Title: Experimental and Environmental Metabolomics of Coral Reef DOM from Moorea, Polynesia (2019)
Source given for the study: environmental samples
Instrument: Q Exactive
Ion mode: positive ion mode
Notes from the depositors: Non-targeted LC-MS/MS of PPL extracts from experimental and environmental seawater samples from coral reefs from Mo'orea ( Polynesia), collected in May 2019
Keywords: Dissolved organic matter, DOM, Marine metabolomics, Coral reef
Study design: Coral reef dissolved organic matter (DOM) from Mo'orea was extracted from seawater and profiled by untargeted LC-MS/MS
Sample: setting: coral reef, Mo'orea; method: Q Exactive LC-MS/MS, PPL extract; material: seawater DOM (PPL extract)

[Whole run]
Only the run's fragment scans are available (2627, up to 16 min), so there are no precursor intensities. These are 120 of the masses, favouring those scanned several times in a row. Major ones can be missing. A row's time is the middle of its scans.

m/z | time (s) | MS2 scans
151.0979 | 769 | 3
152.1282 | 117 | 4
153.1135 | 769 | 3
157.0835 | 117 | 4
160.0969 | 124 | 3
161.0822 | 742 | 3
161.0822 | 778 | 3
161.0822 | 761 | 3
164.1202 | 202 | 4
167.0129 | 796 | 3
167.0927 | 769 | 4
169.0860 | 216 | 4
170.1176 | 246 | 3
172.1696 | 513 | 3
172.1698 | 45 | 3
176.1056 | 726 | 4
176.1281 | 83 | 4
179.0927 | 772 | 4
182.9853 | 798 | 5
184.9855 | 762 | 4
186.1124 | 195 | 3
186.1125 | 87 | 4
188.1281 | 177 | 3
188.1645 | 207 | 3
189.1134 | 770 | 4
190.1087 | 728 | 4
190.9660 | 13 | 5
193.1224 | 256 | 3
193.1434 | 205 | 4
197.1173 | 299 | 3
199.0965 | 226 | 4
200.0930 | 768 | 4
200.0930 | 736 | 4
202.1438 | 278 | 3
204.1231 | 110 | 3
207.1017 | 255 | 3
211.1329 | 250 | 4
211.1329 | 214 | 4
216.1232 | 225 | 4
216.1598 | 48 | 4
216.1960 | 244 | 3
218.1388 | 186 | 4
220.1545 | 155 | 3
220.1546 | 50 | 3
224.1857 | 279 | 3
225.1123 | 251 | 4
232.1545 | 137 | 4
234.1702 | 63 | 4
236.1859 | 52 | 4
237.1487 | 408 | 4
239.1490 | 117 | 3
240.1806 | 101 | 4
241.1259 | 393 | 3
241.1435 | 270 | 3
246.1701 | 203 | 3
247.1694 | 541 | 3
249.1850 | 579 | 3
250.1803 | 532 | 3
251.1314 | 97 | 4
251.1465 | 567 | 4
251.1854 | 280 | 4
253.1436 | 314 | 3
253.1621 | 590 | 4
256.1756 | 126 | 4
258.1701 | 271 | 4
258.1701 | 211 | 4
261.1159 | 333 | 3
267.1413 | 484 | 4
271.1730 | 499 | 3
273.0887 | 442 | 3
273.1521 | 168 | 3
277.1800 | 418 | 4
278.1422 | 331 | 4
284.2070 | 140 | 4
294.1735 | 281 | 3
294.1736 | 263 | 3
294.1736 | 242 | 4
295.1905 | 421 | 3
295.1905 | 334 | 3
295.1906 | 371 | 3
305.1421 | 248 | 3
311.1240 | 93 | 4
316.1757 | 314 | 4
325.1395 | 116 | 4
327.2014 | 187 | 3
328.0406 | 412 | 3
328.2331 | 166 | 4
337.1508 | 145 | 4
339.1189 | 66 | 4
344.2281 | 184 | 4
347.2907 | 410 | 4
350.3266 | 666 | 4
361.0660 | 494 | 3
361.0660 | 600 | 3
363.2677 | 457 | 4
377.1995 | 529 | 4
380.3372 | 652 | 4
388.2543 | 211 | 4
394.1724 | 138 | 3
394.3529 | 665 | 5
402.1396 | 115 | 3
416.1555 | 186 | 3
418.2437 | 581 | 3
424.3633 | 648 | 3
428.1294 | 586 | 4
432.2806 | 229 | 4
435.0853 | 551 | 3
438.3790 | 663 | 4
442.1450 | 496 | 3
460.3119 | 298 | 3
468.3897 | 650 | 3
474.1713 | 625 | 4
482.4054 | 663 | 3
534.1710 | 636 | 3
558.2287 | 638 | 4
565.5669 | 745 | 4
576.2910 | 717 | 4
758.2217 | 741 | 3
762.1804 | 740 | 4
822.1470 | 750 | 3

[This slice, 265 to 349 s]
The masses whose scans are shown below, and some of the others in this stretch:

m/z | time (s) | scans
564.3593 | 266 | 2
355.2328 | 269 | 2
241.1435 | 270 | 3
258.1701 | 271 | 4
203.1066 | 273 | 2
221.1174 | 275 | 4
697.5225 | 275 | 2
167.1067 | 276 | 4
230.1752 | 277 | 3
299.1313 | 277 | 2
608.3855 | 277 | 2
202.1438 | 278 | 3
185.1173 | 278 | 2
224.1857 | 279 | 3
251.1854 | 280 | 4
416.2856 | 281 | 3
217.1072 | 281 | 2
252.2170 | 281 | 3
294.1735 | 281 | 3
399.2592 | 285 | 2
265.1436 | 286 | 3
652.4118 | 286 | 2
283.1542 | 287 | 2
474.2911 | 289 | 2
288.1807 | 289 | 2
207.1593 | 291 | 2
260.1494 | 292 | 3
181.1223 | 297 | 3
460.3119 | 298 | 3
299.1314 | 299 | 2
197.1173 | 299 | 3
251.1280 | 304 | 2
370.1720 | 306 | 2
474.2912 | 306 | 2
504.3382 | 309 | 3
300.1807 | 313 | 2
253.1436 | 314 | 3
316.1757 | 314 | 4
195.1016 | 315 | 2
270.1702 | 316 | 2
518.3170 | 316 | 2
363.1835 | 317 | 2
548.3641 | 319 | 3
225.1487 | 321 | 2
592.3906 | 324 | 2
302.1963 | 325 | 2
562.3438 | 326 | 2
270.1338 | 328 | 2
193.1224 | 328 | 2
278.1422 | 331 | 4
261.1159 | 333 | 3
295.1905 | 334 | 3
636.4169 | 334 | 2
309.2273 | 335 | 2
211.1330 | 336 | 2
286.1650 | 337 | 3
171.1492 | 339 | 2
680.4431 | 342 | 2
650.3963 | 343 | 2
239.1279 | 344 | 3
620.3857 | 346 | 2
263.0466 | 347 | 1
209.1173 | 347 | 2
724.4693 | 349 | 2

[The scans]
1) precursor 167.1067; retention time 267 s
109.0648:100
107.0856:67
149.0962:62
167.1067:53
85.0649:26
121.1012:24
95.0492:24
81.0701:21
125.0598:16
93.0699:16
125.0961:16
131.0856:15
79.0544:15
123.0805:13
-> The ion is C10H15O2+. Estimated probability 1.00.
Peaks: 167.1067 = precursor; 149.0962 = C10H13O+ (H2O lost); 131.0856 = C10H11+ (2 H2O lost); 125.0961 = C8H13O+ (C2H2O lost); 125.0598 = C7H9O2+ (C3H6 lost); 109.0648 = C7H9O+ (C3H6O lost); 107.0856 = C8H11+ (C2H4O2 lost); 95.0492 = C6H7O+ (C4H8O lost); 93.0699 = C7H9+ (C3H6O2 lost); 85.0649 = C5H9O+ (C5H6O lost); 81.0701 = C6H9+ (C4H6O2 lost); 79.0544 = C6H7+ (C4H8O2 lost)

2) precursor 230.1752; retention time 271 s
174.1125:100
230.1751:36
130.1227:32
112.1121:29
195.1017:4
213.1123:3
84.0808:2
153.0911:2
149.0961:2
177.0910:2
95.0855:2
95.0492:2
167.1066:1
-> Likely Icaridin, CCC(C)OC(=O)N1CCCCC1CCO (C12H23NO3, [M+H]+). Estimated probability 0.81. Likely class: Piperidines.
Chance of each structure for C12H23NO3 [M+H]+: Icaridin, CCC(C)OC(=O)N1CCCCC1CCO (81%); not listed (19%)
Peaks: 230.1751 = precursor; 174.1125 = C8H16NO3+ (C4H8 lost); 130.1227 = C7H16NO+; 112.1121 = C7H14N+

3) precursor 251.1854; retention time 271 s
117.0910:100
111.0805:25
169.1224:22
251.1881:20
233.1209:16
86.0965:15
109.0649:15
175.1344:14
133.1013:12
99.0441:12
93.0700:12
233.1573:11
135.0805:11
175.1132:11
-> Small ions: 117.0910 C6H13O2+, 86.0965 C5H12N+. Possible markers: 86.0965 (leucine or isoleucine immonium). No formula scored well. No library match.

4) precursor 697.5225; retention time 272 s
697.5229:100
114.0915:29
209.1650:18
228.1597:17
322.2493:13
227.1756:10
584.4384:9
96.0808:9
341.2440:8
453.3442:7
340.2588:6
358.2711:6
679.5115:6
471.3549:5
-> Likely NCCCCCC(=O)NCCCCCC(=O)NCCCCCC(=O)NCCCCCC(=O)NCCCCCC(=O)NCCCCCC(=O)O (C36H68N6O7, [M+H]+). Estimated probability 0.79.
Chance of each structure for C36H68N6O7 [M+H]+: NCCCCCC(=O)NCCCCCC(=O)NCCCCCC(=O)NCCCCCC(=O)NCCCCCC(=O)NCCCCCC(=O)O (79%); not listed (21%)
Peaks: 697.5229 = precursor; 679.5115 = C36H67N6O6+ (H2O lost); 584.4384 = C30H58N5O6+; 471.3549 = C24H47N4O5+; 453.3442 = C24H45N4O4+; 358.2711 = C18H36N3O4+; 341.2440 = C18H33N2O4+; 340.2588 = C18H34N3O3+; 322.2493 = C18H32N3O2+; 228.1597 = C12H22NO3+; 227.1756 = C12H23N2O2+; 209.1650 = C12H21N2O+; 114.0915 = C6H12NO+; 96.0808 = C6H10N+

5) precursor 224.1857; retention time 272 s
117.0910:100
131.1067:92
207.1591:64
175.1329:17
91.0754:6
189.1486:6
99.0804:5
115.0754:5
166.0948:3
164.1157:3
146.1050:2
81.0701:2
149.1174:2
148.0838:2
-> Ion C10H26NO4+, likely [M+NH4]+ of C10H22O4; structure open. Estimated probability 0.98. Likely class: Organooxygen compounds.
Chance of each structure for C10H22O4 [M+NH4]+: COCC(C)OCC(C)OCC(C)O (8%); 3-[3-(3-methoxypropoxy)propoxy]propan-1-ol, COCCCOCCCOCCCO (7%); 1-[1-(2-methoxypropoxy)propan-2-yloxy]propan-2-ol, COC(C)COCC(C)OCC(C)O (7%); 1-[2-(2-methoxypropoxy)propoxy]propan-2-ol, COC(C)COC(C)COCC(C)O (3%); not listed (75%)
Peaks: 207.1591 = C10H23O4+ (NH3 lost); 189.1486 = C10H21O3+ (H2O + NH3 lost); 175.1329 = C9H19O3+; 131.1067 = C7H15O2+; 117.0910 = C6H13O2+; 115.0754 = C6H11O2+; 99.0804 = C6H11O+; 91.0754 = C4H11O2+

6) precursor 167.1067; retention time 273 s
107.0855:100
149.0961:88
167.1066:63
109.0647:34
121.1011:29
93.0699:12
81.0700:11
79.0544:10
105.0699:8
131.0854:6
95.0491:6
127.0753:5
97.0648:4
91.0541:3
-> The ion is C10H15O2+. May be an in-source fragment. Estimated probability 1.00.
Peaks: 167.1066 = precursor; 149.0961 = C10H13O+ (H2O lost); 131.0854 = C10H11+ (2 H2O lost); 127.0753 = C7H11O2+ (C3H4 lost); 109.0647 = C7H9O+ (C3H6O lost); 107.0855 = C8H11+ (C2H4O2 lost); 105.0699 = C8H9+ (C2H6O2 lost); 97.0648 = C6H9O+ (C4H6O lost); 95.0491 = C6H7O+ (C4H8O lost); 93.0699 = C7H9+ (C3H6O2 lost); 81.0700 = C6H9+ (C4H6O2 lost); 79.0544 = C6H7+ (C4H8O2 lost)

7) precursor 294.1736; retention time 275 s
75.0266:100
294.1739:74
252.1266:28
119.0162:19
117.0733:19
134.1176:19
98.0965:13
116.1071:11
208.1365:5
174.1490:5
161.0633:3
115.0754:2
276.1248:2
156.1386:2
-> Tentative composition C13H28NO4S+. Estimated probability 0.75.
Peaks: 294.1739 = precursor; 252.1266 = C10H22NO4S+ (C3H6 lost); 208.1365 = C9H22NO2S+ (C4H6O2 lost); 174.1490 = C9H20NO2+; 134.1176 = C6H16NO2+; 119.0162 = C4H7O2S+; 117.0733 = C6H13S+; 116.1071 = C6H14NO+; 98.0965 = C6H12N+; 75.0266 = C3H7S+

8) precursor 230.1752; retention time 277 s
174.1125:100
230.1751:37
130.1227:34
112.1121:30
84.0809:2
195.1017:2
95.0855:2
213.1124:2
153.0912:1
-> Likely Icaridin, CCC(C)OC(=O)N1CCCCC1CCO (C12H23NO3, [M+H]+). Estimated probability 0.81. Likely class: Piperidines.
Chance of each structure for C12H23NO3 [M+H]+: Icaridin, CCC(C)OC(=O)N1CCCCC1CCO (81%); not listed (19%)
Peaks: 230.1751 = precursor; 174.1125 = C8H16NO3+ (C4H8 lost); 130.1227 = C7H16NO+; 112.1121 = C7H14N+

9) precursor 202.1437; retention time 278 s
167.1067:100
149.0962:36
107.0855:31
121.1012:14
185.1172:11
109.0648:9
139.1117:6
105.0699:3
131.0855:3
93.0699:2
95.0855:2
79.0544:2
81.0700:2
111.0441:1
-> Ion C10H20NO3+, likely [M+NH4]+ of C10H16O3; structure open. Estimated probability 0.99. Likely class: Lactones.
Chance of each structure for C10H16O3 [M+NH4]+: CC(=O)CCCCC1CCC(=O)O1 (in silico) (17%); CC(=O)CCC1CC(=O)OC1(C)C (3%); 6,6-dimethyl-5-(2-oxopropyl)oxan-2-one, CC(=O)CC1CCC(=O)OC1(C)C (3%); not listed (77%)
Peaks: 185.1172 = C10H17O3+ (NH3 lost); 167.1067 = C10H15O2+ (H2O + NH3 lost); 149.0962 = C10H13O+ (2 H2O + NH3 lost); 139.1117 = C9H15O+ (CH5NO2 lost); 109.0648 = C7H9O+; 107.0855 = C8H11+

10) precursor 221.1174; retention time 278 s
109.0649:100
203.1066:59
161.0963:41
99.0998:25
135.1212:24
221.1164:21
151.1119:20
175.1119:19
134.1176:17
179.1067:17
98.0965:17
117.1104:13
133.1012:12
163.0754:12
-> The ion is C13H17O3+. Estimated probability 1.00.
Peaks: 221.1164 = precursor; 203.1066 = C13H15O2+ (H2O lost); 179.1067 = C11H15O2+ (C2H2O lost); 175.1119 = C12H15O+ (CH2O2 lost); 163.0754 = C10H11O2+ (C3H6O lost); 161.0963 = C11H13O+ (C2H4O2 lost); 151.1119 = C10H15O+ (C3H2O2 lost); 133.1012 = C10H13+ (C3H4O3 lost); 109.0649 = C7H9O+

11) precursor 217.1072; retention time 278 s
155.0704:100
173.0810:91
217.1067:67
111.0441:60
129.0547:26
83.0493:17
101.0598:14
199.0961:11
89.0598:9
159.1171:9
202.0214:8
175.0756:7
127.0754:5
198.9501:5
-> [M+H]+ of C10H16O5; a weak lead is Lactone G (AA-DEG), O=C1CCCCC(=O)OCCOCCO1 or something close to it. Estimated probability 0.61.
Chance of each structure for C10H16O5 [M+H]+: Lactone G (AA-DEG), O=C1CCCCC(=O)OCCOCCO1 (43%); not listed (57%)
Peaks: 217.1067 = precursor; 199.0961 = C10H15O4+ (H2O lost); 173.0810 = C8H13O4+ (C2H4O lost); 155.0704 = C8H11O3+ (C2H6O2 lost); 129.0547 = C6H9O3+ (C4H8O2 lost); 127.0754 = C7H11O2+ (C3H6O3 lost); 111.0441 = C6H7O2+; 101.0598 = C5H9O2+; 89.0598 = C4H9O2+; 83.0493 = C5H7O+

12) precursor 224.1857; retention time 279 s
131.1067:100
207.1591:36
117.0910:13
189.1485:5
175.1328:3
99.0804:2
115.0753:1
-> Ion C10H26NO4+, likely [M+NH4]+ of C10H22O4; structure open. Estimated probability 0.99. Likely class: Organooxygen compounds.
Chance of each structure for C10H22O4 [M+NH4]+: COCC(C)OCC(C)OCC(C)O (8%); 3-[3-(3-methoxypropoxy)propoxy]propan-1-ol, COCCCOCCCOCCCO (7%); 1-[1-(2-methoxypropoxy)propan-2-yloxy]propan-2-ol, COC(C)COCC(C)OCC(C)O (7%); 1-[2-(2-methoxypropoxy)propoxy]propan-2-ol, COC(C)COC(C)COCC(C)O (3%); not listed (75%)
Peaks: 207.1591 = C10H23O4+ (NH3 lost); 189.1485 = C10H21O3+ (H2O + NH3 lost); 131.1067 = C7H15O2+; 117.0910 = C6H13O2+

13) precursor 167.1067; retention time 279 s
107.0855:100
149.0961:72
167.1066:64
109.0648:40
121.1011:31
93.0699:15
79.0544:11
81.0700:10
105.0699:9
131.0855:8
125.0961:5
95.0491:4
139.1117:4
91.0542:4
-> The ion is C10H15O2+. May be an in-source fragment. Estimated probability 1.00.
Peaks: 167.1066 = precursor; 149.0961 = C10H13O+ (H2O lost); 131.0855 = C10H11+ (2 H2O lost); 125.0961 = C8H13O+ (C2H2O lost); 109.0648 = C7H9O+ (C3H6O lost); 107.0855 = C8H11+ (C2H4O2 lost); 105.0699 = C8H9+ (C2H6O2 lost); 95.0491 = C6H7O+ (C4H8O lost); 93.0699 = C7H9+ (C3H6O2 lost); 81.0700 = C6H9+ (C4H6O2 lost); 79.0544 = C6H7+ (C4H8O2 lost)

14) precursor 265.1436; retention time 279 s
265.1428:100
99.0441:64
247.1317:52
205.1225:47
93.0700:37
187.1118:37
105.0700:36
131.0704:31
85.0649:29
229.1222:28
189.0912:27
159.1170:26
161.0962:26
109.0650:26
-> The ion is C15H21O4+. Estimated probability 1.00.
Chance of each structure: artemisinin, CC1CCC2C(C)C(=O)OC3OC4(C)CCC1C32OO4 as [M+H-H2O]+ (14%); 3-Deoxy-11,13-dihydroisosecotanapartholide, CC(=O)CCC1C(C)C(=O)OC1C1=C(C)CCC1=O as [M+H]+ (3%); not listed (83%)
Peaks: 265.1428 = precursor; 229.1222 = C15H17O2+ (2 H2O lost); 205.1225 = C13H17O2+ (C2H4O2 lost); 189.0912 = C12H13O2+ (C3H8O2 lost); 187.1118 = C13H15O+ (C2H6O3 lost); 161.0962 = C11H13O+; 159.1170 = C12H15+; 131.0704 = C6H11O3+; 109.0650 = C7H9O+; 105.0700 = C8H9+; 99.0441 = C5H7O2+; 93.0700 = C7H9+; 85.0649 = C5H9O+

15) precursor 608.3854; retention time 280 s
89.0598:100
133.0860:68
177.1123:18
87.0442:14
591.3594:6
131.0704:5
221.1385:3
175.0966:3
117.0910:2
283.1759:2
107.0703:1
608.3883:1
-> [M+NH4]+ of C26H54O14. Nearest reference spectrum HO-PEG13-OH, C(COCCOCCO)OCCOCCOCCOCCOCCOCCOCCOCCOCCOCCO; the fit is partial, so an isomer is as likely.
Peaks: 608.3883 = precursor; 221.1385 = C10H21O5+; 177.1123 = C8H17O4+; 133.0860 = C6H13O3+; 117.0910 = C6H13O2+; 89.0598 = C4H9O2+; 87.0442 = C4H7O2+

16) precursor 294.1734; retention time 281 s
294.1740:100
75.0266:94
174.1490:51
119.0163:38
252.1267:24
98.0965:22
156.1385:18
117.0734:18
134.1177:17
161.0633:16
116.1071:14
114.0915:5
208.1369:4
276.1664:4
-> Tentative composition C13H28NO4S+. Estimated probability 0.75.
Peaks: 294.1740 = precursor; 252.1267 = C10H22NO4S+ (C3H6 lost); 208.1369 = C9H22NO2S+ (C4H6O2 lost); 174.1490 = C9H20NO2+; 161.0633 = C7H13O2S+; 156.1385 = C9H18NO+; 134.1177 = C6H16NO2+; 119.0163 = C4H7O2S+; 117.0734 = C6H13S+; 116.1071 = C6H14NO+; 114.0915 = C6H12NO+; 98.0965 = C6H12N+; 75.0266 = C3H7S+

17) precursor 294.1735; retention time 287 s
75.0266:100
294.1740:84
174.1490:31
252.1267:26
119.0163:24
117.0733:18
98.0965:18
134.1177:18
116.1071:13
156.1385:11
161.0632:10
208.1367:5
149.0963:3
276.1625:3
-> Tentative composition C13H28NO4S+. Estimated probability 0.75.
Peaks: 294.1740 = precursor; 252.1267 = C10H22NO4S+ (C3H6 lost); 208.1367 = C9H22NO2S+ (C4H6O2 lost); 174.1490 = C9H20NO2+; 161.0632 = C7H13O2S+; 156.1385 = C9H18NO+; 134.1177 = C6H16NO2+; 119.0163 = C4H7O2S+; 117.0733 = C6H13S+; 116.1071 = C6H14NO+; 98.0965 = C6H12N+; 75.0266 = C3H7S+

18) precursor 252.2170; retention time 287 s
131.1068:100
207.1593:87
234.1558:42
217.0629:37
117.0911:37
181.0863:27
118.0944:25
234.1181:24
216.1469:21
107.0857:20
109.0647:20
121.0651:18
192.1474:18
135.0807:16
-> Ion C12H30NO4+, likely [M+NH4]+ of C12H26O4; structure open. Estimated probability 0.78.
Peaks: 207.1593 = C10H23O4+ (C2H7N lost); 131.1068 = C7H15O2+; 117.0911 = C6H13O2+; 109.0647 = C7H9O+; 107.0857 = C8H11+

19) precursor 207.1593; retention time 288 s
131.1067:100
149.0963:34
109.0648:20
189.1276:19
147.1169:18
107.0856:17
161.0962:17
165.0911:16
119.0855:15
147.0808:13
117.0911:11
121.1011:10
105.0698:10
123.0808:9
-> Tentative composition C10H23O4+. Estimated probability 0.56.
Chance of each structure for C10H22O4 [M+H]+: 1,1-bis(2-methoxyethoxy)-2-methylpropane, COCCOC(OCCOC)C(C)C (13%); COCC(C)OCC(C)OCC(C)O (6%); not listed (81%)
Peaks: 131.1067 = C7H15O2+ (C3H8O2 lost); 119.0855 = C9H11+; 117.0911 = C6H13O2+ (C4H10O2 lost); 109.0648 = C7H9O+; 107.0856 = C8H11+; 105.0698 = C8H9+

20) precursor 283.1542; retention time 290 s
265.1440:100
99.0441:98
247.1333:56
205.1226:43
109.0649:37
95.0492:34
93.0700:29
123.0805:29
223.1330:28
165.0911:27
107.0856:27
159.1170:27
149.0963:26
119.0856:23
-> Ion C15H23O5+, likely [M+H]+ of C15H22O5; structure open. Estimated probability 0.77.
Chance of each structure for C15H22O5 [M+H]+: artemisinin, CC1CCC2C(C)C(=O)OC3OC4(C)CCC1C32OO4 (24%); CCC1C(=O)OC2OC3(C)CCC4CCCC1C42OO3 (7%); CC1COC2OC3(C)CCC4C(C)C(=O)CC1C24OO3 (6%); CC1CCC2CC(=O)OC3(C)OC4(C)CCC1C23OO4 (6%); CC12CC3OC4CCC(=O)OC4CC3OC1CCCO2 (5%); not listed (52%)
Peaks: 265.1440 = C15H21O4+ (H2O lost); 247.1333 = C15H19O3+ (2 H2O lost); 223.1330 = C13H19O3+ (C2H4O2 lost); 205.1226 = C13H17O2+ (C2H6O3 lost); 165.0911 = C10H13O2+; 159.1170 = C12H15+; 149.0963 = C10H13O+; 119.0856 = C9H11+; 109.0649 = C7H9O+; 107.0856 = C8H11+; 99.0441 = C5H7O2+; 95.0492 = C6H7O+; 93.0700 = C7H9+

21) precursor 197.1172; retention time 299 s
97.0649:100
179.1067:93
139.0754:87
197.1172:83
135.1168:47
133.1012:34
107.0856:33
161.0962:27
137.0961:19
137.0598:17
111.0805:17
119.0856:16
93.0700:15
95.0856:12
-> Tentatively Loliolide, CC1(C)CC(O)CC2(C)OC(=O)C=C12 (C11H16O3, [M+H]+). Estimated probability 0.61.
Chance of each structure for C11H16O3 [M+H]+: Loliolide, CC1(C)CC(O)CC2(C)OC(=O)C=C12 (61%); not listed (39%)
Peaks: 197.1172 = precursor; 179.1067 = C11H15O2+ (H2O lost); 161.0962 = C11H13O+ (2 H2O lost); 139.0754 = C8H11O2+ (C3H6O lost); 137.0961 = C9H13O+ (C2H4O2 lost); 137.0598 = C8H9O2+ (C3H8O lost); 135.1168 = C10H15+ (CH2O3 lost); 133.1012 = C10H13+ (CH2O2 + H2O lost); 119.0856 = C9H11+ (C2H6O3 lost); 111.0805 = C7H11O+ (C4H6O2 lost); 107.0856 = C8H11+ (C3H6O3 lost); 97.0649 = C6H9O+; 95.0856 = C7H11+; 93.0700 = C7H9+

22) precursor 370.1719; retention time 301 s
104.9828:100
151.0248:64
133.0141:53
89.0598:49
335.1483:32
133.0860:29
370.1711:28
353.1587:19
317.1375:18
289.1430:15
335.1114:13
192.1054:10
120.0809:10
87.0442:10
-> Small ions: 133.0860 C6H13O3+, 120.0809 C8H10N+, 89.0598 C4H9O2+, 87.0442 C4H7O2+. Possible markers: 133.0860 (polyethylene glycol unit), 89.0598 (polyethylene glycol unit). No formula scored well. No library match.

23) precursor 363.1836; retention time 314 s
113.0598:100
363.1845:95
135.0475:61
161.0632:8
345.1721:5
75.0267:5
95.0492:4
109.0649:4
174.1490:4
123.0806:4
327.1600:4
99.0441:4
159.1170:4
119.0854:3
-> Small ions: 113.0598 C6H9O2+. Formula candidates: C17H31O6S+ 0.25. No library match.

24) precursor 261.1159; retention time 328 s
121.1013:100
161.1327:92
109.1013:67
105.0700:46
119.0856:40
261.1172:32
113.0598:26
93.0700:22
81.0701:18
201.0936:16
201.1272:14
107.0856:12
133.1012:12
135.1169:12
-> Ion C12H21O4S+, likely [M+H]+ of C12H20O4S; structure open. Estimated probability 0.72.
Peaks: 261.1172 = precursor; 201.0936 = C10H17O2S+ (C2H4O2 lost); 161.1327 = C12H17+; 135.1169 = C10H15+; 133.1012 = C10H13+; 119.0856 = C9H11+; 113.0598 = C6H9O2+; 109.1013 = C8H13+; 107.0856 = C8H11+; 105.0700 = C8H9+; 93.0700 = C7H9+; 81.0701 = C6H9+

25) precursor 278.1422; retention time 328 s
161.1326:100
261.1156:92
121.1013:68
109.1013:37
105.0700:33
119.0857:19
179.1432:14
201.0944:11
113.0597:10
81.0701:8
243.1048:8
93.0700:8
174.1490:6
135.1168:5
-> Comes out with scan 24, and together they fit one molecule, C12H20O4S, as [M+H]+ there and [M+NH4]+ here. The ion is then C12H24NO4S+.
Peaks: 261.1156 = C12H21O4S+ (NH3 lost); 243.1048 = C12H19O3S+ (H2O + NH3 lost); 201.0944 = C10H17O2S+ (C2H7NO2 lost); 179.1432 = C12H19O+; 174.1490 = C9H20NO2+; 135.1168 = C10H15+; 119.0857 = C9H11+; 113.0597 = C6H9O2+; 109.1013 = C8H13+; 105.0700 = C8H9+; 93.0700 = C7H9+; 81.0701 = C6H9+

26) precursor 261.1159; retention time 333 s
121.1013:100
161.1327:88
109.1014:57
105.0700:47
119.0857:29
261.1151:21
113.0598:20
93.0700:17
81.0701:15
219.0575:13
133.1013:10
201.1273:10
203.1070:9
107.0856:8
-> Ion C12H21O4S+, likely [M+H]+ of C12H20O4S; structure open. Estimated probability 0.72.
Peaks: 261.1151 = precursor; 161.1327 = C12H17+; 133.1013 = C10H13+; 119.0857 = C9H11+; 113.0598 = C6H9O2+; 109.1014 = C8H13+; 107.0856 = C8H11+; 105.0700 = C8H9+; 93.0700 = C7H9+; 81.0701 = C6H9+

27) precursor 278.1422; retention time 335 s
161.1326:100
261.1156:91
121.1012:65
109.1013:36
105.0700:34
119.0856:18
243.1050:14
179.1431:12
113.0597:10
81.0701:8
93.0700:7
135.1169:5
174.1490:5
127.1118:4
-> Appears at about the same time as scan 24, and together they fit one molecule, C12H20O4S, as [M+H]+ there and [M+NH4]+ here. That would make the ion C12H24NO4S+.
Peaks: 261.1156 = C12H21O4S+ (NH3 lost); 243.1050 = C12H19O3S+ (H2O + NH3 lost); 179.1431 = C12H19O+; 174.1490 = C9H20NO2+; 135.1169 = C10H15+; 127.1118 = C8H15O+; 119.0856 = C9H11+; 113.0597 = C6H9O2+; 109.1013 = C8H13+; 105.0700 = C8H9+; 93.0700 = C7H9+; 81.0701 = C6H9+

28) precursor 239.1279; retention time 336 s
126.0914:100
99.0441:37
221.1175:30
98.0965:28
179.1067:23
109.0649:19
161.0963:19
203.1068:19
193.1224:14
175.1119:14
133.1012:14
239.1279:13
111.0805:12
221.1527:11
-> The ion is C13H19O4+. Estimated probability 1.00.
Peaks: 239.1279 = precursor; 221.1175 = C13H17O3+ (H2O lost); 203.1068 = C13H15O2+ (2 H2O lost); 193.1224 = C12H17O2+ (CH2O2 lost); 179.1067 = C11H15O2+ (C2H4O2 lost); 175.1119 = C12H15O+ (CH2O2 + H2O lost); 161.0963 = C11H13O+ (C2H6O3 lost); 133.1012 = C10H13+; 111.0805 = C7H11O+; 109.0649 = C7H9O+; 99.0441 = C5H7O2+

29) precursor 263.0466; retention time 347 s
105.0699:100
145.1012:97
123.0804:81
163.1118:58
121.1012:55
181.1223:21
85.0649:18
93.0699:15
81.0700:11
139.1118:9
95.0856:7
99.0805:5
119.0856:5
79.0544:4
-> Small ions: 105.0699 C8H9+, 93.0699 C7H9+, 81.0700 C6H9+. No formula scored well. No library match.

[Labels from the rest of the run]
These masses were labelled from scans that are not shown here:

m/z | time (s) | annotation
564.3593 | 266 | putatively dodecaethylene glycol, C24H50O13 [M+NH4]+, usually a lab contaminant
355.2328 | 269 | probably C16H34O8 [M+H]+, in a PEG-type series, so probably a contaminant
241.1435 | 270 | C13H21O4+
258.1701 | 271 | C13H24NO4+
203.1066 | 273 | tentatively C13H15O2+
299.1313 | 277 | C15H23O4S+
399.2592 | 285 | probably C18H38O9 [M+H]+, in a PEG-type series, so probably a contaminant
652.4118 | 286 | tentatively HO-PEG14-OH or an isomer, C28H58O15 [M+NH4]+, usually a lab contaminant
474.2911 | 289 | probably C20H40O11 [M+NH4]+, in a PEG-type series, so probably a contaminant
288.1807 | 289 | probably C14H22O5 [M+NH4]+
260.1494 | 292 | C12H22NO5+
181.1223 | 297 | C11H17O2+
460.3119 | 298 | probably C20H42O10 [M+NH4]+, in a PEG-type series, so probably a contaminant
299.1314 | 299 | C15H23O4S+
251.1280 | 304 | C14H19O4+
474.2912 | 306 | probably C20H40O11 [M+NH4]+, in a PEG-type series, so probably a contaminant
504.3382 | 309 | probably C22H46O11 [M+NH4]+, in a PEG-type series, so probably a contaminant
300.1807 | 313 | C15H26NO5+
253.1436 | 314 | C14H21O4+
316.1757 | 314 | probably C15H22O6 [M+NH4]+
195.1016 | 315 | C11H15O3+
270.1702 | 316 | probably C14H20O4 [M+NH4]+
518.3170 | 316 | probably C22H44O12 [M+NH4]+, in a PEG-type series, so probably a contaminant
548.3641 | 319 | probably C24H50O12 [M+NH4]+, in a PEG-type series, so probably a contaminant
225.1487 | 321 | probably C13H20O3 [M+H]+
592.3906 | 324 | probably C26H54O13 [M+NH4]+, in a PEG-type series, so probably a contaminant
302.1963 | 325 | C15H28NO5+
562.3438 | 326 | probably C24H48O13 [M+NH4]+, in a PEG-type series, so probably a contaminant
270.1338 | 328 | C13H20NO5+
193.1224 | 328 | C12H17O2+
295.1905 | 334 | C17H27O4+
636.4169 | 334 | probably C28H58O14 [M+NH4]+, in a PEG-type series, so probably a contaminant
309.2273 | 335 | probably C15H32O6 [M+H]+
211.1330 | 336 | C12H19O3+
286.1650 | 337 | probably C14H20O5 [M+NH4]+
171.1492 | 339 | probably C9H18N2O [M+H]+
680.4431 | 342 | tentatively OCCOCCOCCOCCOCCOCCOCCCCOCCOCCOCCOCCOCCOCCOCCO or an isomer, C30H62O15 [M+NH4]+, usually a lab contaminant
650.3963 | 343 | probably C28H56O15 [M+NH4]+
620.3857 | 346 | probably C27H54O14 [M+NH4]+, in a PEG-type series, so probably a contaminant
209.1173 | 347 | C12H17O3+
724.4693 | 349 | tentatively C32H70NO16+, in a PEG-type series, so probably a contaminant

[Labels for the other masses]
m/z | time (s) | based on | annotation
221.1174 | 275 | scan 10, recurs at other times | C13H17O3+ (perhaps background, or a peak's tail)
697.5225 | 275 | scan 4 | likely NCCCCCC(=O)NCCCCCC(=O)NCCCCCC(=O)NCCCCCC(=O)NCCCCCC(=O)NCCCCCC(=O)O, C36H68N6O7 [M+H]+, usually a lab contaminant
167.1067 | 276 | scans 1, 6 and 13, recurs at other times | C10H15O2+ (perhaps background, or a peak's tail)
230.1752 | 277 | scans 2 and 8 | likely Icaridin, C12H23NO3 [M+H]+
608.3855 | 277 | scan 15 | tentatively HO-PEG13-OH or an isomer, C26H54O14 [M+NH4]+, usually a lab contaminant
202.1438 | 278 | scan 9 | probably C10H16O3 [M+NH4]+
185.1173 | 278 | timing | probably [M+H]+ of the molecule that gives 202.1438 (C10H16O3)
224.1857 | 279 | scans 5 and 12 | probably C10H22O4 [M+NH4]+
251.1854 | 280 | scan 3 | unassigned
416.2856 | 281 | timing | probably [M+NH4]+ of the molecule that gives 399.2592 (C18H38O9), in a PEG-type series, so probably a contaminant
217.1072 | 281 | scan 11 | tentatively Lactone G (AA-DEG) or an isomer, C10H16O5 [M+H]+, usually a lab contaminant
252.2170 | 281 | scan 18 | probably C12H26O4 [M+NH4]+
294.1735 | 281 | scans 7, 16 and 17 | tentatively C13H28NO4S+
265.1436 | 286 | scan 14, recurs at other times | C15H21O4+ (perhaps background, or a peak's tail)
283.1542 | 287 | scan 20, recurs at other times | probably C15H22O5 [M+H]+ (perhaps background, or a peak's tail)
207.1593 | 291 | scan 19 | tentatively C10H23O4+
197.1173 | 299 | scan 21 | tentatively Loliolide, C11H16O3 [M+H]+
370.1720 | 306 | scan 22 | unassigned
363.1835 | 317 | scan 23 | unassigned
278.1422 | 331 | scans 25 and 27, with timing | probably [M+NH4]+ of the molecule that gives 261.1159 (C12H20O4S)
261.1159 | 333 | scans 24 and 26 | probably C12H20O4S [M+H]+
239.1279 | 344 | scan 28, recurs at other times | C13H19O4+ (perhaps background, or a peak's tail)
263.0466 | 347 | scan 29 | unassigned

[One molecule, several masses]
- At 278 s, 2 masses probably come from one molecule, C10H16O3: 202.1438 [M+NH4]+ and 185.1173 [M+H]+.
- At 285 s, 2 masses probably come from one molecule, C18H38O9, in a PEG-type series, so probably a contaminant: 399.2592 [M+H]+ and 416.2856 [M+NH4]+.
- At 333 s, 2 masses probably come from one molecule, C12H20O4S: 261.1159 [M+H]+ and 278.1422 [M+NH4]+.